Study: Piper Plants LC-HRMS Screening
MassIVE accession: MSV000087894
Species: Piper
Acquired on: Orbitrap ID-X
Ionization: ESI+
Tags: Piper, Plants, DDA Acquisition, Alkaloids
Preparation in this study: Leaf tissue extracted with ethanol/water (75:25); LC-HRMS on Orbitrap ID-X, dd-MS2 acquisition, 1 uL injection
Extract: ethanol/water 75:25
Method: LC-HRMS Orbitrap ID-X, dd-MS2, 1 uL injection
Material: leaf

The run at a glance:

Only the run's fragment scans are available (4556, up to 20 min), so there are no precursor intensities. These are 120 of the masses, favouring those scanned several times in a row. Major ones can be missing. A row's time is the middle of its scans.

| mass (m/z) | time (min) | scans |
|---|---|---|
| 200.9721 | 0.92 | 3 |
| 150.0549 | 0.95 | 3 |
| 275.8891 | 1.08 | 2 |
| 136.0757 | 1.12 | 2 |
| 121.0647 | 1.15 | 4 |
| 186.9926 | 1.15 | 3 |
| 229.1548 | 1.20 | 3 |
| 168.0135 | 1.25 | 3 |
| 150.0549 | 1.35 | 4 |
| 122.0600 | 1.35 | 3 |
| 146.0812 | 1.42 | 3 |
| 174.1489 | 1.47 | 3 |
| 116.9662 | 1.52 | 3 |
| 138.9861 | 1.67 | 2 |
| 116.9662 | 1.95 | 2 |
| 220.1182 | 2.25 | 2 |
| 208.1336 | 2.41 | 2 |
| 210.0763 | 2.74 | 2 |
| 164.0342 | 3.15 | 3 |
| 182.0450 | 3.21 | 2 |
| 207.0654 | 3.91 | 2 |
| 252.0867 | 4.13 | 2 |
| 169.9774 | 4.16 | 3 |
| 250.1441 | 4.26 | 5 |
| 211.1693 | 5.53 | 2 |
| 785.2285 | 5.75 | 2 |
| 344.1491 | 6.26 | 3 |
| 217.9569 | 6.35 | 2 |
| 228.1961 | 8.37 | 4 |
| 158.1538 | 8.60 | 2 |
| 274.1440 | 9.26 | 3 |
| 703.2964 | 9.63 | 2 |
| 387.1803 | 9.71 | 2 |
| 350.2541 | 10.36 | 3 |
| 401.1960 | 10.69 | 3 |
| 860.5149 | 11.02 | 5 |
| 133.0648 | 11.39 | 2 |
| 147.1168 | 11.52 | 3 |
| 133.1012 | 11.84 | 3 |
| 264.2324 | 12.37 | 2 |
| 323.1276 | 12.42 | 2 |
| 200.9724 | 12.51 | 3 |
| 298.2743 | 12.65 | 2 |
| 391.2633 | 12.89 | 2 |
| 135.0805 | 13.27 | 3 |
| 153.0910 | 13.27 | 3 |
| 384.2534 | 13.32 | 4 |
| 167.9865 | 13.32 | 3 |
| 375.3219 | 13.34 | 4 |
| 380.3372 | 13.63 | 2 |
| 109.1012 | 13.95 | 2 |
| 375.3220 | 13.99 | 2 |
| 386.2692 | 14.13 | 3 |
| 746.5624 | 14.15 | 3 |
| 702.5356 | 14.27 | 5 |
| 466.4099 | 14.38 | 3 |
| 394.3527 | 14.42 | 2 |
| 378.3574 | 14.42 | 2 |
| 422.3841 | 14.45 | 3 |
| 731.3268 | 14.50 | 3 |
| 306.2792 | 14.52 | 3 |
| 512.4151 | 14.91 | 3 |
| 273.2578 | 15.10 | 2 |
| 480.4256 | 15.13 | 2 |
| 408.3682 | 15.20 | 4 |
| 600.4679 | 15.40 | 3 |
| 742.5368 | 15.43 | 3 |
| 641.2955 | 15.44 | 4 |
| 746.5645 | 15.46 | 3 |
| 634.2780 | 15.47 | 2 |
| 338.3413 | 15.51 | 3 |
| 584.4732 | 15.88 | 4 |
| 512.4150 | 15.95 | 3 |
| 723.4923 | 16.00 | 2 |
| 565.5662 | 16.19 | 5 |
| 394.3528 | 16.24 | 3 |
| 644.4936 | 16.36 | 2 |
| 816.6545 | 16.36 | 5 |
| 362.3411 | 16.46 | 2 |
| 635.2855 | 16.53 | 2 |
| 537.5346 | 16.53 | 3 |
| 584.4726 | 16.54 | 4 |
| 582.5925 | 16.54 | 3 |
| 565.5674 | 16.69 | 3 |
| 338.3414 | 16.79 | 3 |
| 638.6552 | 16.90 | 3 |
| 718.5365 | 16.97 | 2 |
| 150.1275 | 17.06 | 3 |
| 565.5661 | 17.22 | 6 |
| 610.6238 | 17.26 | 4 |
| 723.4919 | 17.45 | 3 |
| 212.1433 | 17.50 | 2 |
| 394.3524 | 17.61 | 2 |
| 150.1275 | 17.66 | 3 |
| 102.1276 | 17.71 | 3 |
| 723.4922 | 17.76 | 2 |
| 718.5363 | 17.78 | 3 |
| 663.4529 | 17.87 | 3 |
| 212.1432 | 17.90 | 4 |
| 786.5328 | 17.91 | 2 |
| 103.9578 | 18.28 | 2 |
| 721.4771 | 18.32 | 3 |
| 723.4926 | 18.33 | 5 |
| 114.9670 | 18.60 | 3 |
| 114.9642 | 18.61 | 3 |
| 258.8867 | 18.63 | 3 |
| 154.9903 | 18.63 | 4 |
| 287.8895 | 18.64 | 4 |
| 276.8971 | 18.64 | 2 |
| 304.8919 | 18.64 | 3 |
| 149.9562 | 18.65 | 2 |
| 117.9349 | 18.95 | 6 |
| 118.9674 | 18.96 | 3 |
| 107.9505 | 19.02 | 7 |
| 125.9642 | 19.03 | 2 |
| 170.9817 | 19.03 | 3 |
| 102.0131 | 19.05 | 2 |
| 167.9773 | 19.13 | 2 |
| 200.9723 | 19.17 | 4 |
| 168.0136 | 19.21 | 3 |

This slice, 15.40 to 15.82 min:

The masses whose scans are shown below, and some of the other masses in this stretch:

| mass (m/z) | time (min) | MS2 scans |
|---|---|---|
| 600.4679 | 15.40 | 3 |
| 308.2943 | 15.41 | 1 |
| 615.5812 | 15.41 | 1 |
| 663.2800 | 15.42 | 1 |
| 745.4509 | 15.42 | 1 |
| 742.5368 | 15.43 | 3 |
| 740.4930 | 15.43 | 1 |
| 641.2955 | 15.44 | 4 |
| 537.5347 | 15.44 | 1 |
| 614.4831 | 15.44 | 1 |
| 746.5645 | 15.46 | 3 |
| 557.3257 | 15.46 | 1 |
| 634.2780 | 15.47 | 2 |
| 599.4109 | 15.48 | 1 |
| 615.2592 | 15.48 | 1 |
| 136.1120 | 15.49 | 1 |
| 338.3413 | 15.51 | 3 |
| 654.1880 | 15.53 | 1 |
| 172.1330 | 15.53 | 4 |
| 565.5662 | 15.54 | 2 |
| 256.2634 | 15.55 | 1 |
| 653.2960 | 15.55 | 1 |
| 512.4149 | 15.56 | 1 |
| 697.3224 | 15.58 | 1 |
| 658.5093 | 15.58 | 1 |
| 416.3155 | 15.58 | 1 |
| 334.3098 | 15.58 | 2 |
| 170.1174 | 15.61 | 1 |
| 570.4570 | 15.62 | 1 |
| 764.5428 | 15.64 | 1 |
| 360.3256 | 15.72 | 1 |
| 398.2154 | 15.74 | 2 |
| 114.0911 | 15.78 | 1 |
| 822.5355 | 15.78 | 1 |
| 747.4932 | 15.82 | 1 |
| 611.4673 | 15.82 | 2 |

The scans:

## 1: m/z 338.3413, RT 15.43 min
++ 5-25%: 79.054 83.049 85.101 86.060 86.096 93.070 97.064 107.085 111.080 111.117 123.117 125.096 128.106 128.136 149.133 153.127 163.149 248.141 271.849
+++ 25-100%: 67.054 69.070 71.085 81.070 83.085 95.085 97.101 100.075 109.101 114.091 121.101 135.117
Lipid FA 22:1 amide (C22H43NO, [M+H]+), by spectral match. (fatty acid amide).
Assigned peaks: m/z 153.127 C10H17O+; m/z 149.133 C11H17+; m/z 135.117 C10H15+; m/z 128.106 C7H14NO+; m/z 125.096 C8H13O+; m/z 123.117 C9H15+; m/z 121.101 C9H13+; m/z 114.091 C6H12NO+; m/z 111.117 C8H15+; m/z 111.080 C7H11O+; m/z 109.101 C8H13+; m/z 107.085 C8H11+; m/z 100.075 C5H10NO+; m/z 97.101 C7H13+; m/z 97.064 C6H9O+; m/z 95.085 C7H11+; m/z 93.070 C7H9+; m/z 86.060 C4H8NO+; m/z 85.101 C6H13+; m/z 83.085 C6H11+; m/z 81.070 C6H9+; m/z 71.085 C5H11+; m/z 69.070 C5H9+; m/z 67.054 C5H7+

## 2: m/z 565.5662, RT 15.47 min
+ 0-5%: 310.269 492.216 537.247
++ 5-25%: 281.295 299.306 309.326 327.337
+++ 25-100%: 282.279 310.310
Likely N-[2-(hexadecanoylamino)ethyl]octadecanamide, CCCCCCCCCCCCCCCCCC(=O)NCCNC(=O)CCCCCCCCCCCCCCC or a close isomer (C36H72N2O2, [M+H]+). Class: Fatty Acyls.
Assigned peaks: m/z 327.337 C20H43N2O+; m/z 310.310 C20H40NO+; m/z 309.326 C20H41N2+; m/z 299.306 C18H39N2O+; m/z 282.279 C18H36NO+; m/z 281.295 C18H37N2+

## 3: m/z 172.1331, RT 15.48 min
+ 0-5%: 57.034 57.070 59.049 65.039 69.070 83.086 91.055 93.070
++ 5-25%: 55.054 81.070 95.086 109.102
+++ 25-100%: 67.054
Composition C9H18NO2+; not identified further.
Assigned peaks: m/z 109.102 C8H13+ (loss of CH5NO2); m/z 95.086 C7H11+ (loss of C2H7NO2); m/z 83.086 C6H11+ (loss of C3H7NO2); m/z 81.070 C6H9+ (loss of C3H9NO2); m/z 67.054 C5H7+; m/z 59.049 C3H7O+; m/z 55.054 C4H7+

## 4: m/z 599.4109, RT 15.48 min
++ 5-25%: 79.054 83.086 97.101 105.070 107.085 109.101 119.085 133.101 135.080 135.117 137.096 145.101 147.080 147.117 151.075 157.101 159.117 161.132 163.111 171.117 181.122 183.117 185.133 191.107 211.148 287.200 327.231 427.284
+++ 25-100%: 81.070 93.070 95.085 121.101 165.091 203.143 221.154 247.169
Best ion formula, uncertain: C40H55O4+.
Assigned peaks: m/z 427.284 C27H39O4+; m/z 327.231 C22H31O2+; m/z 287.200 C19H27O2+; m/z 247.169 C16H23O2+; m/z 221.154 C14H21O2+; m/z 211.148 C16H19+; m/z 203.143 C14H19O+; m/z 191.107 C12H15O2+; m/z 185.133 C14H17+; m/z 183.117 C14H15+; m/z 181.122 C11H17O2+; m/z 171.117 C13H15+; m/z 165.091 C10H13O2+; m/z 163.111 C11H15O+; m/z 161.132 C12H17+; m/z 159.117 C12H15+; m/z 157.101 C12H13+; m/z 151.075 C9H11O2+; m/z 147.117 C11H15+; m/z 147.080 C10H11O+; m/z 145.101 C11H13+; m/z 137.096 C9H13O+; m/z 135.117 C10H15+; m/z 135.080 C9H11O+; m/z 133.101 C10H13+; m/z 121.101 C9H13+; m/z 119.085 C9H11+; m/z 109.101 C8H13+; m/z 107.085 C8H11+; m/z 105.070 C8H9+; m/z 97.101 C7H13+; m/z 95.085 C7H11+; m/z 93.070 C7H9+; m/z 83.086 C6H11+; m/z 81.070 C6H9+; m/z 79.054 C6H7+

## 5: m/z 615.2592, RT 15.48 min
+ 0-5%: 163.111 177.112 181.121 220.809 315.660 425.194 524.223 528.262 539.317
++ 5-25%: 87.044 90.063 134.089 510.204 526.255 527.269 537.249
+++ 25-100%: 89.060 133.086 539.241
Low-mass fragments fit 133.086 C6H13O3+, 89.060 C4H9O2+, 87.044 C4H7O2+. Possible markers: 133.086 (polyethylene glycol unit), 89.060 (polyethylene glycol unit). No formula scored well. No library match.

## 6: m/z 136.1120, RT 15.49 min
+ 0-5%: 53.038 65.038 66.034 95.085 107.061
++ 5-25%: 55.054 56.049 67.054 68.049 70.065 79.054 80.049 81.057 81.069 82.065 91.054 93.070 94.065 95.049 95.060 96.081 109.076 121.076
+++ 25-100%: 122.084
Best ion formula, uncertain: C9H14N+. Much of the strong signal is not assigned to this ion.

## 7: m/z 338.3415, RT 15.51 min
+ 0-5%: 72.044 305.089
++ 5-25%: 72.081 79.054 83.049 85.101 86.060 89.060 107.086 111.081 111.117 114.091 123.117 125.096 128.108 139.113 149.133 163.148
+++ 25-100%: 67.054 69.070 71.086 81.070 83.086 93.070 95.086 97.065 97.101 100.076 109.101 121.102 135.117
FA 22:1 amide, C22H43NO, [M+H]+ (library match). (fatty acid amide).
Assigned peaks: m/z 163.148 C12H19+; m/z 149.133 C11H17+; m/z 135.117 C10H15+; m/z 128.108 C7H14NO+; m/z 125.096 C8H13O+; m/z 123.117 C9H15+; m/z 121.102 C9H13+; m/z 114.091 C6H12NO+; m/z 111.117 C8H15+; m/z 111.081 C7H11O+; m/z 109.101 C8H13+; m/z 107.086 C8H11+; m/z 100.076 C5H10NO+; m/z 97.101 C7H13+; m/z 97.065 C6H9O+; m/z 95.086 C7H11+; m/z 93.070 C7H9+; m/z 86.060 C4H8NO+; m/z 85.101 C6H13+; m/z 83.086 C6H11+; m/z 81.070 C6H9+; m/z 71.086 C5H11+; m/z 69.070 C5H9+; m/z 67.054 C5H7+

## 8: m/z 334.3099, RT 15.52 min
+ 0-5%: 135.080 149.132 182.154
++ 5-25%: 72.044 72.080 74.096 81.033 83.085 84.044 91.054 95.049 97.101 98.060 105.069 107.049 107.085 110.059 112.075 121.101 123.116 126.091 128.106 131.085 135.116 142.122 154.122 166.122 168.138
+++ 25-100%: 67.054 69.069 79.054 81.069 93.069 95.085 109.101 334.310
Composition C22H40NO+; not identified further. Class: Fatty Acyls.
Assigned peaks: m/z 334.310 C22H40NO+ precursor; m/z 182.154 C11H20NO+; m/z 168.138 C10H18NO+; m/z 166.122 C10H16NO+; m/z 154.122 C9H16NO+; m/z 149.132 C11H17+; m/z 142.122 C8H16NO+; m/z 135.116 C10H15+; m/z 135.080 C9H11O+; m/z 131.085 C10H11+; m/z 128.106 C7H14NO+; m/z 126.091 C7H12NO+; m/z 123.116 C9H15+; m/z 121.101 C9H13+; m/z 112.075 C6H10NO+; m/z 110.059 C6H8NO+; m/z 109.101 C8H13+; m/z 107.085 C8H11+; m/z 107.049 C7H7O+; m/z 105.069 C8H9+; m/z 98.060 C5H8NO+; m/z 97.101 C7H13+; m/z 95.085 C7H11+; m/z 95.049 C6H7O+; m/z 93.069 C7H9+; m/z 91.054 C7H7+; m/z 84.044 C4H6NO+; m/z 83.085 C6H11+; m/z 81.069 C6H9+; m/z 81.033 C5H5O+; m/z 79.054 C6H7+; m/z 74.096 C4H12N+; m/z 72.080 C4H10N+; m/z 72.044 C3H6NO+; m/z 69.069 C5H9+; m/z 67.054 C5H7+

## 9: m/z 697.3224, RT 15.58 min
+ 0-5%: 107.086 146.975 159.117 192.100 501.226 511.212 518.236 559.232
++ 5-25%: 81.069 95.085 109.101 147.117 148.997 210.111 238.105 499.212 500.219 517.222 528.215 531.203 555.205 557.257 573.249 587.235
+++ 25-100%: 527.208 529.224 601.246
Low-mass fragments fit 147.117 C11H15+, 109.101 C8H13+, 95.085 C7H11+, 81.069 C6H9+. No formula scored well. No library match.

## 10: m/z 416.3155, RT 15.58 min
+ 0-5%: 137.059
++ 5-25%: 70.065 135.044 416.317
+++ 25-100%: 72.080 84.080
Composition C26H42NO3+; not identified further. Class: Benzodioxoles.
Assigned peaks: m/z 416.317 C26H42NO3+ precursor; m/z 135.044 C8H7O2+; m/z 84.080 C5H10N+; m/z 72.080 C4H10N+; m/z 70.065 C4H8N+

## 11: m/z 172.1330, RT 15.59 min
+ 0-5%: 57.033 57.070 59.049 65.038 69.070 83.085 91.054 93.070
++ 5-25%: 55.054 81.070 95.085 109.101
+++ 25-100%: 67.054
Composition C9H18NO2+; not identified further.
Assigned peaks: m/z 109.101 C8H13+ (loss of CH5NO2); m/z 95.085 C7H11+ (loss of C2H7NO2); m/z 81.070 C6H9+ (loss of C3H9NO2); m/z 67.054 C5H7+; m/z 59.049 C3H7O+; m/z 57.070 C4H9+; m/z 55.054 C4H7+

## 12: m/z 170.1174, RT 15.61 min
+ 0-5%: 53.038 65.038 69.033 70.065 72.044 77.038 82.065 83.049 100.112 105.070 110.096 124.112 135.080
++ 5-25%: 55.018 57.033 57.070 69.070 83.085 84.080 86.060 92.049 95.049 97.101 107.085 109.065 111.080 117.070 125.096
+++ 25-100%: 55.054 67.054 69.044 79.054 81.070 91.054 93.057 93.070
Composition C9H16NO2+; not identified further.
Possible structures for C9H15NO2 [M+H]+ (probability): azecane-2,10-dione, O=C1CCCCCCCC(=O)N1, p=0.10; none of these, p=0.90
Assigned peaks: m/z 135.080 C9H11O+ (loss of H2O + NH3); m/z 125.096 C8H13O+ (loss of CH3NO); m/z 117.070 C9H9+ (loss of 2 H2O + NH3); m/z 111.080 C7H11O+ (loss of C2H5NO); m/z 110.096 C7H12N+ (loss of C2H4O2); m/z 109.065 C7H9O+ (loss of C2H7NO); m/z 107.085 C8H11+ (loss of CH5NO2); m/z 105.070 C8H9+; m/z 97.101 C7H13+ (loss of C2H3NO2); m/z 95.049 C6H7O+ (loss of C3H9NO); m/z 93.070 C7H9+ (loss of C2H7NO2); m/z 93.057 C6H7N+•; m/z 92.049 C6H6N+; m/z 91.054 C7H7+; m/z 86.060 C4H8NO+ (loss of C5H8O); m/z 84.080 C5H10N+ (loss of C4H6O2); m/z 83.085 C6H11+ (loss of C3H5NO2); m/z 81.070 C6H9+ (loss of C3H7NO2); m/z 79.054 C6H7+ (loss of C3H9NO2); m/z 72.044 C3H6NO+ (loss of C6H10O); m/z 69.070 C5H9+; m/z 69.033 C4H5O+; m/z 67.054 C5H7+; m/z 65.038 C5H5+; m/z 57.070 C4H9+; m/z 57.033 C3H5O+; m/z 55.054 C4H7+; m/z 55.018 C3H3O+

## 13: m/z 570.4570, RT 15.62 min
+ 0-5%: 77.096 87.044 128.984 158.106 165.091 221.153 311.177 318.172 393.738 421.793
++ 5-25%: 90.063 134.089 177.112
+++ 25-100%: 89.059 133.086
C29H64NO9+; most likely C29H60O9 as [M+NH4]+. No structure assigned. Class: Organooxygen compounds.
Possible structures for C29H60O9 [M+NH4]+ (probability): CCCCCCCCCCCC(C)OCCOCCOCCOCCOCCOCCOCCOCCO, p=0.26; CCCCCCCCCCCCCOCCOCCOCCOCCOCCOCCOCCOCCO, p=0.14; CCCCCCCCCCC(CC)OCCOCCOCCOCCOCCOCCOCCOCCO (in silico), p=0.04; CCCCCCC(CCCCCC)OCCOCCOCCOCCOCCOCCOCCOCCO (in silico), p=0.03; none of these, p=0.53
Assigned peaks: m/z 177.112 C8H17O4+; m/z 133.086 C6H13O3+; m/z 89.059 C4H9O2+; m/z 87.044 C4H7O2+

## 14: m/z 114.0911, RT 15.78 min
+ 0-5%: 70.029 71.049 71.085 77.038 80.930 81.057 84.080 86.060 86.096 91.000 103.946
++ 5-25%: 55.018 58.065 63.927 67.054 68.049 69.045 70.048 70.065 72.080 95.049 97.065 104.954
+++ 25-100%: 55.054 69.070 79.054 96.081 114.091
Composition C6H12NO+; not identified further.
Assigned peaks: m/z 114.091 C6H12NO+ precursor; m/z 97.065 C6H9O+ (loss of NH3); m/z 96.081 C6H10N+ (loss of H2O); m/z 86.096 C5H12N+ (loss of CO); m/z 86.060 C4H8NO+ (loss of C2H4); m/z 79.054 C6H7+ (loss of H2O + NH3); m/z 72.080 C4H10N+ (loss of C2H2O); m/z 70.065 C4H8N+ (loss of C2H4O); m/z 69.070 C5H9+ (loss of CH3NO); m/z 68.049 C4H6N+ (loss of C2H6O); m/z 67.054 C5H7+ (loss of CH5NO); m/z 58.065 C3H8N+ (loss of C3H4O); m/z 55.054 C4H7+ (loss of C2H5NO); m/z 55.018 C3H3O+ (loss of C3H9N)

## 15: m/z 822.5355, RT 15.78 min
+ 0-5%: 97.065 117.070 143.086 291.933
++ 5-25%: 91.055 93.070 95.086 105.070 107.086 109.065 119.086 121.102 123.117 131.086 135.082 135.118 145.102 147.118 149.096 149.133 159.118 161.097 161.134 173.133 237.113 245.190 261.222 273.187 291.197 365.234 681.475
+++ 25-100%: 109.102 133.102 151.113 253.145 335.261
Low-mass fragments fit 149.096 C10H13O+, 123.117 C9H15+, 119.086 C9H11+, 109.065 C7H9O+, 107.086 C8H11+, 105.070 C8H9+, 95.086 C7H11+, 93.070 C7H9+, 91.055 C7H7+. Possible markers: 91.055 (benzyl or tropylium). No formula scored well. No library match.

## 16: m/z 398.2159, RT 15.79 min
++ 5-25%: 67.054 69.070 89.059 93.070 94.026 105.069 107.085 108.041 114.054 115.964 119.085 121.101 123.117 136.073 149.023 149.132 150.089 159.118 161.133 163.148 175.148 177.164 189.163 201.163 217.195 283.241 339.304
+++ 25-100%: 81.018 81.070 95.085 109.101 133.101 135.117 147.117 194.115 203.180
Low-mass fragments fit 163.148 C12H19+, 161.133 C12H17+, 149.132 C11H17+, 147.117 C11H15+, 135.117 C10H15+, 133.101 C10H13+, 123.117 C9H15+, 121.101 C9H13+, 119.085 C9H11+, 114.054 C5H8NO2+, 109.101 C8H13+, 107.085 C8H11+, 105.069 C8H9+, 95.085 C7H11+, 93.070 C7H9+, 89.059 C4H9O2+, 81.070 C6H9+, 69.070 C5H9+, 67.054 C5H7+. Candidate ion formulas, none certain: C20H32NO7+, score 0.31. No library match.

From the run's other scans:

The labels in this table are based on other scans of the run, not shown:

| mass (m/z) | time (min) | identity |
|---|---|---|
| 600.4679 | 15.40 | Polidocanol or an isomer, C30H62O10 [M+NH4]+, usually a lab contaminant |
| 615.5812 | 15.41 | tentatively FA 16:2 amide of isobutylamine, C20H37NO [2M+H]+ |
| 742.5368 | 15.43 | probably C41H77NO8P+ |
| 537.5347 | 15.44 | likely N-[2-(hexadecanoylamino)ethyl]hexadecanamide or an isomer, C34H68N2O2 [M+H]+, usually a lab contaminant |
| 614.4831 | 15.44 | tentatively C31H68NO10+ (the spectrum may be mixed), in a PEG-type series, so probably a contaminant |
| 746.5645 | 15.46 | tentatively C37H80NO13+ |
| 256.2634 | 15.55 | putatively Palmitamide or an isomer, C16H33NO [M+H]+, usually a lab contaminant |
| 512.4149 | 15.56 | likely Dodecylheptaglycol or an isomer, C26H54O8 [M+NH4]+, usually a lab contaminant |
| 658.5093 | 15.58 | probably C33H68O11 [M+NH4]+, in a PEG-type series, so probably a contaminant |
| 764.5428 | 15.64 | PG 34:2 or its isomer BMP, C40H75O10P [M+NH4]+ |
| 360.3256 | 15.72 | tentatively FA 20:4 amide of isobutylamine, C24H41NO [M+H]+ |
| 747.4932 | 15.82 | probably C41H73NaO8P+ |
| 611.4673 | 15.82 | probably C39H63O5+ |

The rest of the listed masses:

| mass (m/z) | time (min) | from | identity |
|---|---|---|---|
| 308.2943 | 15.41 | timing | probably [M+H]+ of the molecule that gives 615.5812 (tentatively FA 16:2 amide of isobutylamine) |
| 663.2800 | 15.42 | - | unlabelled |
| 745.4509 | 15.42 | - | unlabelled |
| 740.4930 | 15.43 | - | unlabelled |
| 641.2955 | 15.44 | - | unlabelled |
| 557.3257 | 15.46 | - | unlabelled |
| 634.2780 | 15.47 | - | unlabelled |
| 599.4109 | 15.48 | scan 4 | tentatively C40H55O4+ |
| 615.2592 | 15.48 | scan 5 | unlabelled |
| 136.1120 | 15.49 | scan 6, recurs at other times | tentatively C9H14N+ (the spectrum may be mixed) (perhaps background, or a peak's tail) |
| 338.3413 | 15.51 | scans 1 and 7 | putatively FA 22:1 amide, C22H43NO [M+H]+, usually a lab contaminant |
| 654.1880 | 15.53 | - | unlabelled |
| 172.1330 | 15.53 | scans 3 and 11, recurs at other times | C9H18NO2+ (perhaps background, or a peak's tail) |
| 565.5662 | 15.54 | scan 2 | likely N-[2-(hexadecanoylamino)ethyl]octadecanamide or an isomer, C36H72N2O2 [M+H]+, usually a lab contaminant |
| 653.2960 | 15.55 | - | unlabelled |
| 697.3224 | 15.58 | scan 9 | unlabelled |
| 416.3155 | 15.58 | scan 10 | C26H42NO3+ |
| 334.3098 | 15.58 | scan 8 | C22H40NO+ |
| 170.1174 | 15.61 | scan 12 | C9H16NO2+ |
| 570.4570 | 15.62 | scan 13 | probably C29H60O9 [M+NH4]+, in a PEG-type series, so probably a contaminant |
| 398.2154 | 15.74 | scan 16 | unlabelled |
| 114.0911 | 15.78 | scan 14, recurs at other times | C6H12NO+ (perhaps background, or a peak's tail) |
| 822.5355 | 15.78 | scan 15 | unlabelled |

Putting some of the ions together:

- At 15.41 min, 2 masses probably come from one molecule, tentatively FA 16:2 amide of isobutylamine (C20H37NO): 615.5812 [2M+H]+ and 308.2943 [M+H]+.